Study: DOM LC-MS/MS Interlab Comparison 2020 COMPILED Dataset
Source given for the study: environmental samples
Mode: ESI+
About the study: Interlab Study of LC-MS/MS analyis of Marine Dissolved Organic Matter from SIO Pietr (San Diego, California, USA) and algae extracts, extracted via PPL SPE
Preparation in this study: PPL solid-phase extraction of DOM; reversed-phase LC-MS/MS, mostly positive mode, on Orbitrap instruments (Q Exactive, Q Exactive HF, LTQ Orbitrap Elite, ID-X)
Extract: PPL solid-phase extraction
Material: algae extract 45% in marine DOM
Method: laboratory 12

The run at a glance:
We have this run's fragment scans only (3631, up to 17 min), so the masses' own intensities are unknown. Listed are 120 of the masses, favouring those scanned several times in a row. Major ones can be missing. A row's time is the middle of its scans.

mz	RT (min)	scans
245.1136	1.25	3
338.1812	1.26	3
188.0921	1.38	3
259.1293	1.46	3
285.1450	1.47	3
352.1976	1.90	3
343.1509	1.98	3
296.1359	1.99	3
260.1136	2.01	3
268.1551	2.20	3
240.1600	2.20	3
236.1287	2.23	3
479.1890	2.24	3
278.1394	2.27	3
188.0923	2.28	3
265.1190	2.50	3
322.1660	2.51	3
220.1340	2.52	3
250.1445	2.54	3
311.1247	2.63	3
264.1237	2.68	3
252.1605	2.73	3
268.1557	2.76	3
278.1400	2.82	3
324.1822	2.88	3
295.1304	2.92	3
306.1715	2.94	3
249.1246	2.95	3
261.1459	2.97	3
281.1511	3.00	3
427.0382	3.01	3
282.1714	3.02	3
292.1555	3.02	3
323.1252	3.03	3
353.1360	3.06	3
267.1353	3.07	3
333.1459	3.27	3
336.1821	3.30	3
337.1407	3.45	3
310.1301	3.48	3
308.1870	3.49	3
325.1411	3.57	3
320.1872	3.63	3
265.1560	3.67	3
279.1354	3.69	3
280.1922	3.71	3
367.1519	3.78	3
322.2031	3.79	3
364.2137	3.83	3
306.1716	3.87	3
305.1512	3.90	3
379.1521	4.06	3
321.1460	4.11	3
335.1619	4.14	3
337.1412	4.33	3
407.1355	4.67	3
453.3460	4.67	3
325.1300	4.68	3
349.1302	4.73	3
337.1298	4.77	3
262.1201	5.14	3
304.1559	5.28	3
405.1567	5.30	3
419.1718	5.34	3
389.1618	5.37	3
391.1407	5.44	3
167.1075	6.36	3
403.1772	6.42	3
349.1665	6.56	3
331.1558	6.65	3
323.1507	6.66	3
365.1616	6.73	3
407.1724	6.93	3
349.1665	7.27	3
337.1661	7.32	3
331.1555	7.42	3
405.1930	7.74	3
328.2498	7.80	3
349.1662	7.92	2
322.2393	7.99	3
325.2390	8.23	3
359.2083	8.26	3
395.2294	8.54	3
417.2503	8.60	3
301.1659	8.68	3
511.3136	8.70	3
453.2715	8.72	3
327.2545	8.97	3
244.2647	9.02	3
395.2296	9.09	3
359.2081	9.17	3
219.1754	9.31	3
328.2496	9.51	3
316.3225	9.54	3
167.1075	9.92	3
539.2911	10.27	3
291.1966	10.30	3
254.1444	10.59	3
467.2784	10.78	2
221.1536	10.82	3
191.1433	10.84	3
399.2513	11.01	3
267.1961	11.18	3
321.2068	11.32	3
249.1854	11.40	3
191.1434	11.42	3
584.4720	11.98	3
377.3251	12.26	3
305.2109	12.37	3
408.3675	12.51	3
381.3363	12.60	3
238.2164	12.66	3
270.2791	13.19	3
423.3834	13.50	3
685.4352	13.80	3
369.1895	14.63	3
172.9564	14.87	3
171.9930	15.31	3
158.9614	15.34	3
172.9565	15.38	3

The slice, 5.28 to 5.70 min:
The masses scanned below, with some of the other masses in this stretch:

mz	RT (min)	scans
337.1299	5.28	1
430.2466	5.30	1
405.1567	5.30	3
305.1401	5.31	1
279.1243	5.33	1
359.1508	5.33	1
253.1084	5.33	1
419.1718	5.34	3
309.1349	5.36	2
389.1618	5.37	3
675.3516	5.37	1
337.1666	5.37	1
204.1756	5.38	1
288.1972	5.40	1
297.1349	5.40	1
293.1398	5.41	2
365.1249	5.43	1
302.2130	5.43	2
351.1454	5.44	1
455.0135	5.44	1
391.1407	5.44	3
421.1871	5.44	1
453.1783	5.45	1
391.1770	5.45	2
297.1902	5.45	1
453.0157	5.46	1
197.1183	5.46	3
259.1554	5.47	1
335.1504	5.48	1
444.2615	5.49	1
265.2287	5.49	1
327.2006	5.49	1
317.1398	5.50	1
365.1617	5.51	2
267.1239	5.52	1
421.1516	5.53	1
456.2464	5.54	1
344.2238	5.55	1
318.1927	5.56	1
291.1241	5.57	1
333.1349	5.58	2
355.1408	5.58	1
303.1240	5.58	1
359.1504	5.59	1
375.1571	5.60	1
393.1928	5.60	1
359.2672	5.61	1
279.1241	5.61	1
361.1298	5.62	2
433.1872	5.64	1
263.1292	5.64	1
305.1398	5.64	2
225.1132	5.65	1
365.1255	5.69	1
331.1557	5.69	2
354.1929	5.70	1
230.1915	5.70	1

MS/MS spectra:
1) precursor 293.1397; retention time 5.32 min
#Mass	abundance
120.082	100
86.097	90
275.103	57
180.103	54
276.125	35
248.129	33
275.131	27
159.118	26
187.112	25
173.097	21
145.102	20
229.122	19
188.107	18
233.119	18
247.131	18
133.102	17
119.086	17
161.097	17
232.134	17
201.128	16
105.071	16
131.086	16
Losses from the precursor: C2H4O2 to 233.119, C5H8O4 to 161.097, C6H10O5 to 131.086. Low-mass fragments fit 159.118 C12H15+, 145.102 C11H13+, 131.086 C10H11+, 120.082 C8H10N+, 119.086 C9H11+, 105.071 C8H9+, 86.097 C5H12N+. Commonly read as 120.082 (phenylalanine immonium), 86.097 (leucine or isoleucine immonium), though other structures fit.

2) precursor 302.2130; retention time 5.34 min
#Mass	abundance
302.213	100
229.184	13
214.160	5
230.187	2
Tentative composition C19H28NO2+.
Annotated peaks: 302.213 C19H28NO2+ (precursor) | 229.184 C16H23N+• | 214.160 C15H20N+ (C4H8O2 lost)

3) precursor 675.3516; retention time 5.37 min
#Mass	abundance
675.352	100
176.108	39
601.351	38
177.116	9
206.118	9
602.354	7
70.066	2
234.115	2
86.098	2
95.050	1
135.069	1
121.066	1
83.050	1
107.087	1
Losses from the precursor: C2H2O3 to 601.351. Ranked ion formulas (unconfirmed): C35H51N2O11+ 0.08.

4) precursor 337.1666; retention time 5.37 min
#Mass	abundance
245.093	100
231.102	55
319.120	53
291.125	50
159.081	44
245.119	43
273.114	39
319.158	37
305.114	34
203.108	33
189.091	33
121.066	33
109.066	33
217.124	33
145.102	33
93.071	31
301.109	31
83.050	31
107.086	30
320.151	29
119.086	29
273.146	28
C18H25O6+; most likely C18H24O6 as [M+H]+. No structure assigned.
Annotated peaks: 291.125 C16H19O5+ (C2H6O lost) | 273.114 C16H17O4+ | 245.119 C15H17O3+ (C3H8O3 lost) | 231.102 C14H15O3+ (C4H10O3 lost) | 217.124 C14H17O2+ (C4H8O4 lost) | 203.108 C13H15O2+ (C5H10O4 lost) | 189.091 C12H13O2+ (C6H12O4 lost) | 159.081 C11H11O+ (C7H14O5 lost) | 145.102 C11H13+ (C7H12O6 lost) | 121.066 C8H9O+ | 119.086 C9H11+ | 109.066 C7H9O+ | 107.086 C8H11+ | 93.071 C7H9+ | 83.050 C5H7O+

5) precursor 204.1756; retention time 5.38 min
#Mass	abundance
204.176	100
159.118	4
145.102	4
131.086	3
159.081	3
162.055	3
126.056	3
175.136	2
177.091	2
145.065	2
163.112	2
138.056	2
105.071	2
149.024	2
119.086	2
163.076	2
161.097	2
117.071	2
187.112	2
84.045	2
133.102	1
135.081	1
Ion formula C14H22N+; adduct and structure open.

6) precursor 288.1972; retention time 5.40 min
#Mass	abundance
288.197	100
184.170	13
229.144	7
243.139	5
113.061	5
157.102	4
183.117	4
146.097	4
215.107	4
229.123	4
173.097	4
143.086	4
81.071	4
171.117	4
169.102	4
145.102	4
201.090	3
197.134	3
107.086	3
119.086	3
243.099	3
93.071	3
Tentative composition C18H26NO2+.
Annotated peaks: 288.197 C18H26NO2+ (precursor) | 243.139 C16H19O2+ (C2H7N lost) | 229.123 C15H17O2+ (C3H9N lost) | 215.107 C14H15O2+ (C4H11N lost) | 197.134 C15H17+ (C3H9NO2 lost) | 184.170 C11H22NO+ (C7H4O lost) | 183.117 C14H15+ (C4H11NO2 lost) | 173.097 C12H13O+ (C6H13NO lost) | 171.117 C13H15+ (C5H11NO2 lost) | 169.102 C13H13+ (C5H13NO2 lost) | 157.102 C12H13+ (C6H13NO2 lost) | 146.097 C10H12N+ (C8H14O2 lost) | 145.102 C11H13+ (C7H13NO2 lost) | 143.086 C11H11+ (C7H15NO2 lost) | 119.086 C9H11+ (C9H15NO2 lost) | 113.061 C6H9O2+ (C12H17N lost) | 107.086 C8H11+ (C10H15NO2 lost) | 93.071 C7H9+ (C11H17NO2 lost) | 81.071 C6H9+

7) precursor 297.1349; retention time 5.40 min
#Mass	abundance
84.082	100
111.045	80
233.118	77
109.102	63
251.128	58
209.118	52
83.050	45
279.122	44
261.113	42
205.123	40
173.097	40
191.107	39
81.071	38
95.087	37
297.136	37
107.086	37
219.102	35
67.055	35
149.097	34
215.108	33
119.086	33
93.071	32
Losses from the precursor: 2 H2O to 261.113, CH2O2 + H2O to 233.118. Low-mass fragments fit 119.086 C9H11+, 111.045 C6H7O2+, 109.102 C8H13+, 107.086 C8H11+, 95.087 C7H11+, 93.071 C7H9+, 84.082 C5H10N+, 83.050 C5H7O+, 81.071 C6H9+, 67.055 C5H7+. Commonly read as 84.082 (lysine or pipecolate immonium), though other structures fit.

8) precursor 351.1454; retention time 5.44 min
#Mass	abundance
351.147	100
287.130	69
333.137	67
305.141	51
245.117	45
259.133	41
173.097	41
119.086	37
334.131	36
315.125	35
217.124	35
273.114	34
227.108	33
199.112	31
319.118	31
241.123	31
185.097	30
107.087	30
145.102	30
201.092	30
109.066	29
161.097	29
C18H23O7+; most likely C18H22O7 as [M+H]+. No structure assigned.
Annotated peaks: 351.147 C18H23O7+ (precursor) | 333.137 C18H21O6+ (H2O lost) | 319.118 C17H19O6+ (CH4O lost) | 315.125 C18H19O5+ (2 H2O lost) | 305.141 C17H21O5+ (CH2O2 lost) | 287.130 C17H19O4+ (CH2O2 + H2O lost) | 273.114 C16H17O4+ (C2H6O3 lost) | 259.133 C16H19O3+ (C2H4O4 lost) | 245.117 C15H17O3+ (C3H6O4 lost) | 241.123 C16H17O2+ (C2H6O5 lost) | 227.108 C15H15O2+ (C3H8O5 lost) | 217.124 C14H17O2+ (C4H6O5 lost) | 201.092 C13H13O2+ (C5H10O5 lost) | 199.112 C14H15O+ (C4H8O6 lost) | 185.097 C13H13O+ (C5H10O6 lost) | 173.097 C12H13O+ (C6H10O6 lost) | 161.097 C11H13O+ (C7H10O6 lost) | 145.102 C11H13+ | 119.086 C9H11+ | 109.066 C7H9O+ | 107.087 C8H11+

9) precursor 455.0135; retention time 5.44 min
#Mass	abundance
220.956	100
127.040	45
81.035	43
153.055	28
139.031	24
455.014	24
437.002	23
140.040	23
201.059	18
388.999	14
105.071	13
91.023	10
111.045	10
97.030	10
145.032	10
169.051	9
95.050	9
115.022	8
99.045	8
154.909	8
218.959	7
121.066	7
Losses from the precursor: H2O to 437.002. Low-mass fragments fit 121.066 C8H9O+, 111.045 C6H7O2+, 105.071 C8H9+, 99.045 C5H7O2+, 97.030 C5H5O2+, 95.050 C6H7O+, 81.035 C5H5O+.

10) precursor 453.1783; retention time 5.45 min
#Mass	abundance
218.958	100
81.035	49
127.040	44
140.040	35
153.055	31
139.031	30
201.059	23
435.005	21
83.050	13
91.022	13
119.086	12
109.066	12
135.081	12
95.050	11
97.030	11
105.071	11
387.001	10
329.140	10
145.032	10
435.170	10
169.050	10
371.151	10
Tentative composition C22H29O10+. A better scan would help confirm this.

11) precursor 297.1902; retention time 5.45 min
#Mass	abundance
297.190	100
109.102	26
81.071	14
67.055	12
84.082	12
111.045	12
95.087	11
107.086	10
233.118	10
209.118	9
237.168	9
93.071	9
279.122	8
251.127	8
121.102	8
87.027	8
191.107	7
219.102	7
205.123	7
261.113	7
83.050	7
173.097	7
Low-mass fragments fit 111.045 C6H7O2+, 109.102 C8H13+, 107.086 C8H11+, 95.087 C7H11+, 93.071 C7H9+, 84.082 C5H10N+, 83.050 C5H7O+, 81.071 C6H9+, 67.055 C5H7+. Commonly read as 84.082 (lysine or pipecolate immonium), though other structures fit.

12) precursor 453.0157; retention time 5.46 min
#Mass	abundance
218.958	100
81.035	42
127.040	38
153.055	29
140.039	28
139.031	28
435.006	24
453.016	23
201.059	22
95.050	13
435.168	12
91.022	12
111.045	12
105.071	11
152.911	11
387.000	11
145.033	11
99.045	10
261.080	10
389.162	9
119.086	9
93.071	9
Losses from the precursor: H2O to 435.006. Low-mass fragments fit 119.086 C9H11+, 111.045 C6H7O2+, 105.071 C8H9+, 99.045 C5H7O2+, 95.050 C6H7O+, 93.071 C7H9+, 81.035 C5H5O+.

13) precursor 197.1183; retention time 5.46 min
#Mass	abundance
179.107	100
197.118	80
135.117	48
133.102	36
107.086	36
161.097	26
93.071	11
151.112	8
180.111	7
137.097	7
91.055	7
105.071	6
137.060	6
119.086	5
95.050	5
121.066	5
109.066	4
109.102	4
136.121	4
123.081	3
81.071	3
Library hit: Loliolide; C11H16O3; [M+H]+; CC1(C)CC(O)CC2(C)OC(=O)C=C12.
Annotated peaks: 197.118 C11H17O3+ (precursor) | 179.107 C11H15O2+ (H2O lost) | 161.097 C11H13O+ (2 H2O lost) | 151.112 C10H15O+ (CH2O2 lost) | 137.097 C9H13O+ (C2H4O2 lost) | 137.060 C8H9O2+ (C3H8O lost) | 135.117 C10H15+ (CH2O3 lost) | 121.066 C8H9O+ (C3H8O2 lost) | 119.086 C9H11+ (C2H6O3 lost) | 109.102 C8H13+ (C3H4O3 lost) | 109.066 C7H9O+ (C4H8O2 lost) | 107.086 C8H11+ (C3H6O3 lost) | 105.071 C8H9+ (C3H8O3 lost) | 95.050 C6H7O+ (C5H10O2 lost) | 93.071 C7H9+ (C4H8O3 lost) | 91.055 C7H7+ (C4H10O3 lost) | 81.071 C6H9+ (C5H8O3 lost)

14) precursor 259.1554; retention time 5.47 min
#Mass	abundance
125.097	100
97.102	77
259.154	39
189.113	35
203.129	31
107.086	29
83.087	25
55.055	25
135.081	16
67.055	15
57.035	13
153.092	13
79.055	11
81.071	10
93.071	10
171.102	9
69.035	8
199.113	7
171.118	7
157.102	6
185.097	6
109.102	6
C13H23O5+; most likely C13H22O5 as [M+H]+. No structure assigned.
Annotated peaks: 259.154 C13H23O5+ (precursor) | 203.129 C10H19O4+ (C3H4O lost) | 189.113 C9H17O4+ (C4H6O lost) | 171.102 C9H15O3+ (C4H8O2 lost) | 157.102 C12H13+ | 153.092 C9H13O2+ (C4H10O3 lost) | 125.097 C8H13O+ (C5H10O4 lost) | 109.102 C8H13+ (C5H10O5 lost) | 107.086 C8H11+ (C5H12O5 lost) | 97.102 C7H13+ (C6H10O5 lost) | 93.071 C7H9+ (C6H14O5 lost) | 83.087 C6H11+ (C7H12O5 lost) | 81.071 C6H9+ (C7H14O5 lost) | 79.055 C6H7+ (C7H16O5 lost) | 69.035 C4H5O+ (C9H18O4 lost) | 67.055 C5H7+ (C8H16O5 lost) | 57.035 C3H5O+ | 55.055 C4H7+
Structure candidates for C13H22O5 [M+H]+, most likely first: COC(=O)CCCCCCCC(=O)OCC1CO1 (in silico) (5%) | 9-[(3-methyloxiran-2-yl)methoxy]-9-oxononanoic acid, CC1OC1COC(=O)CCCCCCCC(=O)O (4%) | 10-(oxiran-2-ylmethoxy)-10-oxodecanoic acid, O=C(O)CCCCCCCCC(=O)OCC1CO1 (3%) | something else (88%)

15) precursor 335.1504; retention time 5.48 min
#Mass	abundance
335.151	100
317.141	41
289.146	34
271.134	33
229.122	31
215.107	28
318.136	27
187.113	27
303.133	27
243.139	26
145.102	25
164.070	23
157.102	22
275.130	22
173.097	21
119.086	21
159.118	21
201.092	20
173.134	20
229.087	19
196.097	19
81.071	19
C18H23O6+; most likely C18H22O6 as [M+H]+. No structure assigned.
Annotated peaks: 335.151 C18H23O6+ (precursor) | 317.141 C18H21O5+ (H2O lost) | 289.146 C17H21O4+ (CH2O2 lost) | 275.130 C16H19O4+ (C2H4O2 lost) | 271.134 C17H19O3+ (CH2O2 + H2O lost) | 243.139 C16H19O2+ (C2H4O4 lost) | 229.122 C15H17O2+ (C3H6O4 lost) | 229.087 C14H13O3+ (C4H10O3 lost) | 215.107 C14H15O2+ (C4H8O4 lost) | 201.092 C13H13O2+ (C5H10O4 lost) | 187.113 C13H15O+ (C5H8O5 lost) | 173.134 C13H17+ (C5H6O6 lost) | 173.097 C12H13O+ (C6H10O5 lost) | 159.118 C12H15+ (C6H8O6 lost) | 157.102 C12H13+ (C6H10O6 lost) | 145.102 C11H13+ (C7H10O6 lost) | 119.086 C9H11+ | 81.071 C6H9+
Structure candidates for C18H22O6 [M+H]+, most likely first: CC(O)c1oc(=O)cc2c1CC1OC(=O)C3(C)CCC(O)C2(C)C13 (6%) | Tetrodecamycin, C=C1OC(=O)C2=C1OC1C(O)C3(O)CCCCC3C(C)(C2=O)C1C (4%) | something else (90%)

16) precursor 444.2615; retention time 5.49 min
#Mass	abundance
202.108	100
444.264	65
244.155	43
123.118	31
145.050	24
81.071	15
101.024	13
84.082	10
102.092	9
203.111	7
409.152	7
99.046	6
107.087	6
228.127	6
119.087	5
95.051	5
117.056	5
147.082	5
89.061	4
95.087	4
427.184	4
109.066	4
Ranked ion formulas (unconfirmed): C22H38NO8+ 0.59. Under C22H38NO8+: peaks explained: 244.155 C12H22NO4+, 202.108 C9H16NO4+, 147.082 C10H11O+, 145.050 C6H9O4+, 123.118 C9H15+, 119.087 C9H11+, 117.056 C5H9O3+, 109.066 C7H9O+, 107.087 C8H11+, 101.024 C4H5O3+, 99.046 C5H7O2+, 95.087 C7H11+, 95.051 C6H7O+, 89.061 C4H9O2+, 81.071 C6H9+.

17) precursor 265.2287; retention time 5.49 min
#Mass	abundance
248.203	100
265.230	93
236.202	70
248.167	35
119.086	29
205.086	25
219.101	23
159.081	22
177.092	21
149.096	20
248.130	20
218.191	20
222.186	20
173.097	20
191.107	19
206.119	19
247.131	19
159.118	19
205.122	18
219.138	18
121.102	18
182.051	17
Tentative composition C16H29N2O+.
Annotated peaks: 265.230 C16H29N2O+ (precursor) | 248.203 C16H26NO+ (NH3 lost) | 236.202 C15H26NO+ (CH3N lost) | 222.186 C14H24NO+ (C2H5N lost) | 218.191 C15H24N+ (CH5NO lost) | 149.096 C10H13O+ (C6H16N2 lost) | 119.086 C9H11+ (C7H18N2O lost)

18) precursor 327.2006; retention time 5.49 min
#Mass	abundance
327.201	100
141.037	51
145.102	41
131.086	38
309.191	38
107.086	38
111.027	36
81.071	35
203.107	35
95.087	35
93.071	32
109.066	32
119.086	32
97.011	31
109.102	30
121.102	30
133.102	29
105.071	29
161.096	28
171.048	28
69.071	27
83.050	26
Tentative composition C18H31O3S+. A better scan would help confirm this.
Annotated peaks: 327.201 C18H31O3S+ (precursor) | 309.191 C18H29O2S+ (H2O lost) | 171.048 C8H11O2S+ (C10H20O lost) | 161.096 C11H13O+ | 145.102 C11H13+ | 141.037 C7H9OS+ (C11H22O2 lost) | 131.086 C10H11+ | 119.086 C9H11+ | 111.027 C6H7S+ | 109.102 C8H13+ | 109.066 C7H9O+ | 107.086 C8H11+ | 105.071 C8H9+ | 97.011 C5H5S+ | 95.087 C7H11+ | 93.071 C7H9+ | 83.050 C5H7O+ | 81.071 C6H9+ | 69.071 C5H9+

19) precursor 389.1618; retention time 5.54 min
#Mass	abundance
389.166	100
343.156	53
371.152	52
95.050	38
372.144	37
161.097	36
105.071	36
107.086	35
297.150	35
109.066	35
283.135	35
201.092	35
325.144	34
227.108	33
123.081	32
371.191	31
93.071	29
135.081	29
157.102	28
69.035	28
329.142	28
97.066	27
C21H25O7+; most likely C21H24O7 as [M+H]+. No structure assigned.
Annotated peaks: 389.166 C21H25O7+ (precursor) | 371.152 C21H23O6+ (H2O lost) | 343.156 C20H23O5+ (CH2O2 lost) | 329.142 C19H21O5+ (C2H4O2 lost) | 325.144 C20H21O4+ (CH2O2 + H2O lost) | 297.150 C19H21O3+ (C2H4O4 lost) | 283.135 C18H19O3+ (C3H6O4 lost) | 227.108 C15H15O2+ (C6H10O5 lost) | 201.092 C13H13O2+ (C8H12O5 lost) | 161.097 C11H13O+ | 157.102 C12H13+ | 109.066 C7H9O+ | 107.086 C8H11+ | 105.071 C8H9+ | 97.066 C6H9O+ | 95.050 C6H7O+ | 93.071 C7H9+ | 69.035 C4H5O+
Structure candidates for C21H24O7 [M+H]+, most likely first: 11,12-Epoxypukalide, C=C(C)C1CCC23OC2C(CC2(C)OC2c2cc(C(=O)OC)c(o2)C1)OC3=O (6%) | CC(C)C12OC1C1OC13C1(C)CCC4=C(COC4=O)C1CC1OC13C2(O)C=O (4%) | something else (90%)

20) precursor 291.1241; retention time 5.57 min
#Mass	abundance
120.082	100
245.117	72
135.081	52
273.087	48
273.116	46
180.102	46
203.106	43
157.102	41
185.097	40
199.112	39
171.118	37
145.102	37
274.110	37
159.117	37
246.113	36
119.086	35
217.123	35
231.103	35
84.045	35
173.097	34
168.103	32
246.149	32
Losses from the precursor: C2H4O2 to 231.103, C2H2O3 to 217.123. Low-mass fragments fit 171.118 C13H15+, 159.117 C12H15+, 157.102 C12H13+, 145.102 C11H13+, 120.082 C8H10N+, 119.086 C9H11+, 84.045 C4H6NO+. Commonly read as 120.082 (phenylalanine immonium), 84.045 (glutamate or glutamine fragment), though other structures fit.

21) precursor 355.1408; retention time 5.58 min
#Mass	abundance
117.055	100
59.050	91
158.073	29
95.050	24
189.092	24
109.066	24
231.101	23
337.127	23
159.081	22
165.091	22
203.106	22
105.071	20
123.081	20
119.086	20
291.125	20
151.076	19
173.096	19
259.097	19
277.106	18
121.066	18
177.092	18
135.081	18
Tentative composition C17H23O8+.
Annotated peaks: 291.125 C16H19O5+ (CH2O2 + H2O lost) | 259.097 C15H15O4+ | 189.092 C12H13O2+ (C5H10O6 lost) | 177.092 C11H13O2+ (C6H10O6 lost) | 173.096 C12H13O+ (C5H10O7 lost) | 165.091 C10H13O2+ (C7H10O6 lost) | 159.081 C11H11O+ (C6H12O7 lost) | 158.073 C11H10O+• | 151.076 C9H11O2+ | 121.066 C8H9O+ | 119.086 C9H11+ | 117.055 C5H9O3+ | 109.066 C7H9O+ | 105.071 C8H9+ | 95.050 C6H7O+ | 59.050 C3H7O+

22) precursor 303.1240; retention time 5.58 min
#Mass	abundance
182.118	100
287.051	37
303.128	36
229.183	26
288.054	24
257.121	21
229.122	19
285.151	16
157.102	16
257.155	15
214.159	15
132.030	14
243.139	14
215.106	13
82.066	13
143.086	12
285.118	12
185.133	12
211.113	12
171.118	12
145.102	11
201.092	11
Ion formula C17H19O5+; adduct and structure open. May be an in-source fragment.

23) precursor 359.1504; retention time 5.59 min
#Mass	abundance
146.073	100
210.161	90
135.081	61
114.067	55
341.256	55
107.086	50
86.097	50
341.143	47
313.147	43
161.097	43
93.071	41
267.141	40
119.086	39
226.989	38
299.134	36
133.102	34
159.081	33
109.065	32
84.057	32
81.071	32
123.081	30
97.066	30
Low-mass fragments fit 119.086 C9H11+, 107.086 C8H11+, 97.066 C6H9O+, 93.071 C7H9+, 86.097 C5H12N+, 81.071 C6H9+. Commonly read as 86.097 (leucine or isoleucine immonium), though other structures fit.

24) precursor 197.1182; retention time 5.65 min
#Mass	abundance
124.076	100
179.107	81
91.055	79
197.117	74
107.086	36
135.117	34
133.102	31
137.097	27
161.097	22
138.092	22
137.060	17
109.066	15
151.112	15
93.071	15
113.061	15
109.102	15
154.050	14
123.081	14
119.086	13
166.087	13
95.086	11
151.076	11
Likely Loliolide, CC1(C)CC(O)CC2(C)OC(=O)C=C12 (C11H16O3, [M+H]+). Class: Benzofurans.
Annotated peaks: 197.117 C11H17O3+ (precursor) | 179.107 C11H15O2+ (H2O lost) | 161.097 C11H13O+ (2 H2O lost) | 151.112 C10H15O+ (CH2O2 lost) | 151.076 C9H11O2+ (C2H6O lost) | 137.097 C9H13O+ (C2H4O2 lost) | 137.060 C8H9O2+ (C3H8O lost) | 135.117 C10H15+ (CH2O3 lost) | 119.086 C9H11+ (C2H6O3 lost) | 113.061 C6H9O2+ (C5H8O lost) | 109.102 C8H13+ (C3H4O3 lost) | 109.066 C7H9O+ (C4H8O2 lost) | 107.086 C8H11+ (C3H6O3 lost) | 95.086 C7H11+ (C4H6O3 lost) | 93.071 C7H9+ (C4H8O3 lost) | 91.055 C7H7+ (C4H10O3 lost)
Structure candidates for C11H16O3 [M+H]+, most likely first: Loliolide, CC1(C)CC(O)CC2(C)OC(=O)C=C12 (78%) | something else (22%)

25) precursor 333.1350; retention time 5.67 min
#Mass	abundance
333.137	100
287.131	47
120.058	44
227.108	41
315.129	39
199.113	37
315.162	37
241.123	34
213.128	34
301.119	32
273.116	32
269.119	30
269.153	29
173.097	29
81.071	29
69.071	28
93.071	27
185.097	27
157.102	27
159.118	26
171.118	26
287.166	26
C18H21O6+; most likely C18H20O6 as [M+H]+. No structure assigned.
Annotated peaks: 333.137 C18H21O6+ (precursor) | 287.131 C17H19O4+ (CH2O2 lost) | 269.119 C17H17O3+ (CH2O2 + H2O lost) | 241.123 C16H17O2+ (C2H4O4 lost) | 227.108 C15H15O2+ (C3H6O4 lost) | 213.128 C15H17O+ (C3H4O5 lost) | 199.113 C14H15O+ (C4H6O5 lost) | 185.097 C13H13O+ (C5H8O5 lost) | 173.097 C12H13O+ (C6H8O5 lost) | 171.118 C13H15+ (C5H6O6 lost) | 159.118 C12H15+ (C6H6O6 lost) | 157.102 C12H13+ (C6H8O6 lost) | 120.058 C8H8O+• | 93.071 C7H9+ | 81.071 C6H9+ | 69.071 C5H9+

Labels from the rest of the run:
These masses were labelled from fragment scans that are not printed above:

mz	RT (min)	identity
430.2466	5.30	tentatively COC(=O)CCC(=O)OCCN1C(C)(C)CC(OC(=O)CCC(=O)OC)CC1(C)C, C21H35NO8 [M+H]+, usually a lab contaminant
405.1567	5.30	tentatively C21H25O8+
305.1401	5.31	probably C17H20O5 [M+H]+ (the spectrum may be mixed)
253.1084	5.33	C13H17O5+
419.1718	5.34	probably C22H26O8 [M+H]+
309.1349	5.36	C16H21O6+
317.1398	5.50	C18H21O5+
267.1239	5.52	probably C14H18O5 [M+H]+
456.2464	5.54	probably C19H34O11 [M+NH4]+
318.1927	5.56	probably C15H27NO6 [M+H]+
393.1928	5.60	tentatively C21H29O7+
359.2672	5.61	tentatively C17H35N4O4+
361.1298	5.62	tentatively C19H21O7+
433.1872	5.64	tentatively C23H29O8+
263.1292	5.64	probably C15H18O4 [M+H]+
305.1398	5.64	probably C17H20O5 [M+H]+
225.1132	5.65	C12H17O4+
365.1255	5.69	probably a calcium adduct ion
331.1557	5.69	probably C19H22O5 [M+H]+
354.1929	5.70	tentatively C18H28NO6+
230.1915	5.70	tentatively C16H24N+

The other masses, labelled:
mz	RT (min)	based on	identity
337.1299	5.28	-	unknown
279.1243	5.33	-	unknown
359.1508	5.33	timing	probably [M+Na]+ of the molecule that gives 337.1666 (C18H24O6)
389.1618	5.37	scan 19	probably C21H24O7 [M+H]+
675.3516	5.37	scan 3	unknown
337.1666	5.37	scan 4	probably C18H24O6 [M+H]+
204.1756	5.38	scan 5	probably C14H22N+
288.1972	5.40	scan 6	tentatively C18H26NO2+
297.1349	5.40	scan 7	unknown
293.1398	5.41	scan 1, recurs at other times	unknown (perhaps background, or a peak's tail)
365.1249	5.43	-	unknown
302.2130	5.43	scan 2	tentatively C19H28NO2+
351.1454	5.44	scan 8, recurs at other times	probably C18H22O7 [M+H]+ (perhaps background, or a peak's tail)
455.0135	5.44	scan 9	unknown
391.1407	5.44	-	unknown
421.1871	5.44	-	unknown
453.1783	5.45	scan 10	tentatively C22H29O10+
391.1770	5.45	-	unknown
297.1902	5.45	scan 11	unknown
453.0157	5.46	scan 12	unknown
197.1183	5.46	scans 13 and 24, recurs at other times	putatively Loliolide, C11H16O3 [M+H]+ (perhaps background, or a peak's tail)
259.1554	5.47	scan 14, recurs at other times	probably C13H22O5 [M+H]+ (perhaps background, or a peak's tail)
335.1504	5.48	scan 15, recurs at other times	probably C18H22O6 [M+H]+ (perhaps background, or a peak's tail)
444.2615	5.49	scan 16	unknown
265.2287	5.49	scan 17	tentatively C16H29N2O+
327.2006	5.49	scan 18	tentatively C18H31O3S+
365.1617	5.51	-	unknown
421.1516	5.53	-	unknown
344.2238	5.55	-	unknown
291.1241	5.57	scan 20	unknown
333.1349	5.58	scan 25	probably C18H20O6 [M+H]+
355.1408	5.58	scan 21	tentatively C17H23O8+
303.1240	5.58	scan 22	probably C17H19O5+
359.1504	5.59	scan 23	unknown
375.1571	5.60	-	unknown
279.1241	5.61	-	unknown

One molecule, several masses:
- At 5.37 min, 2 masses probably come from one molecule, C18H24O6: 337.1666 [M+H]+ and 359.1508 [M+Na]+.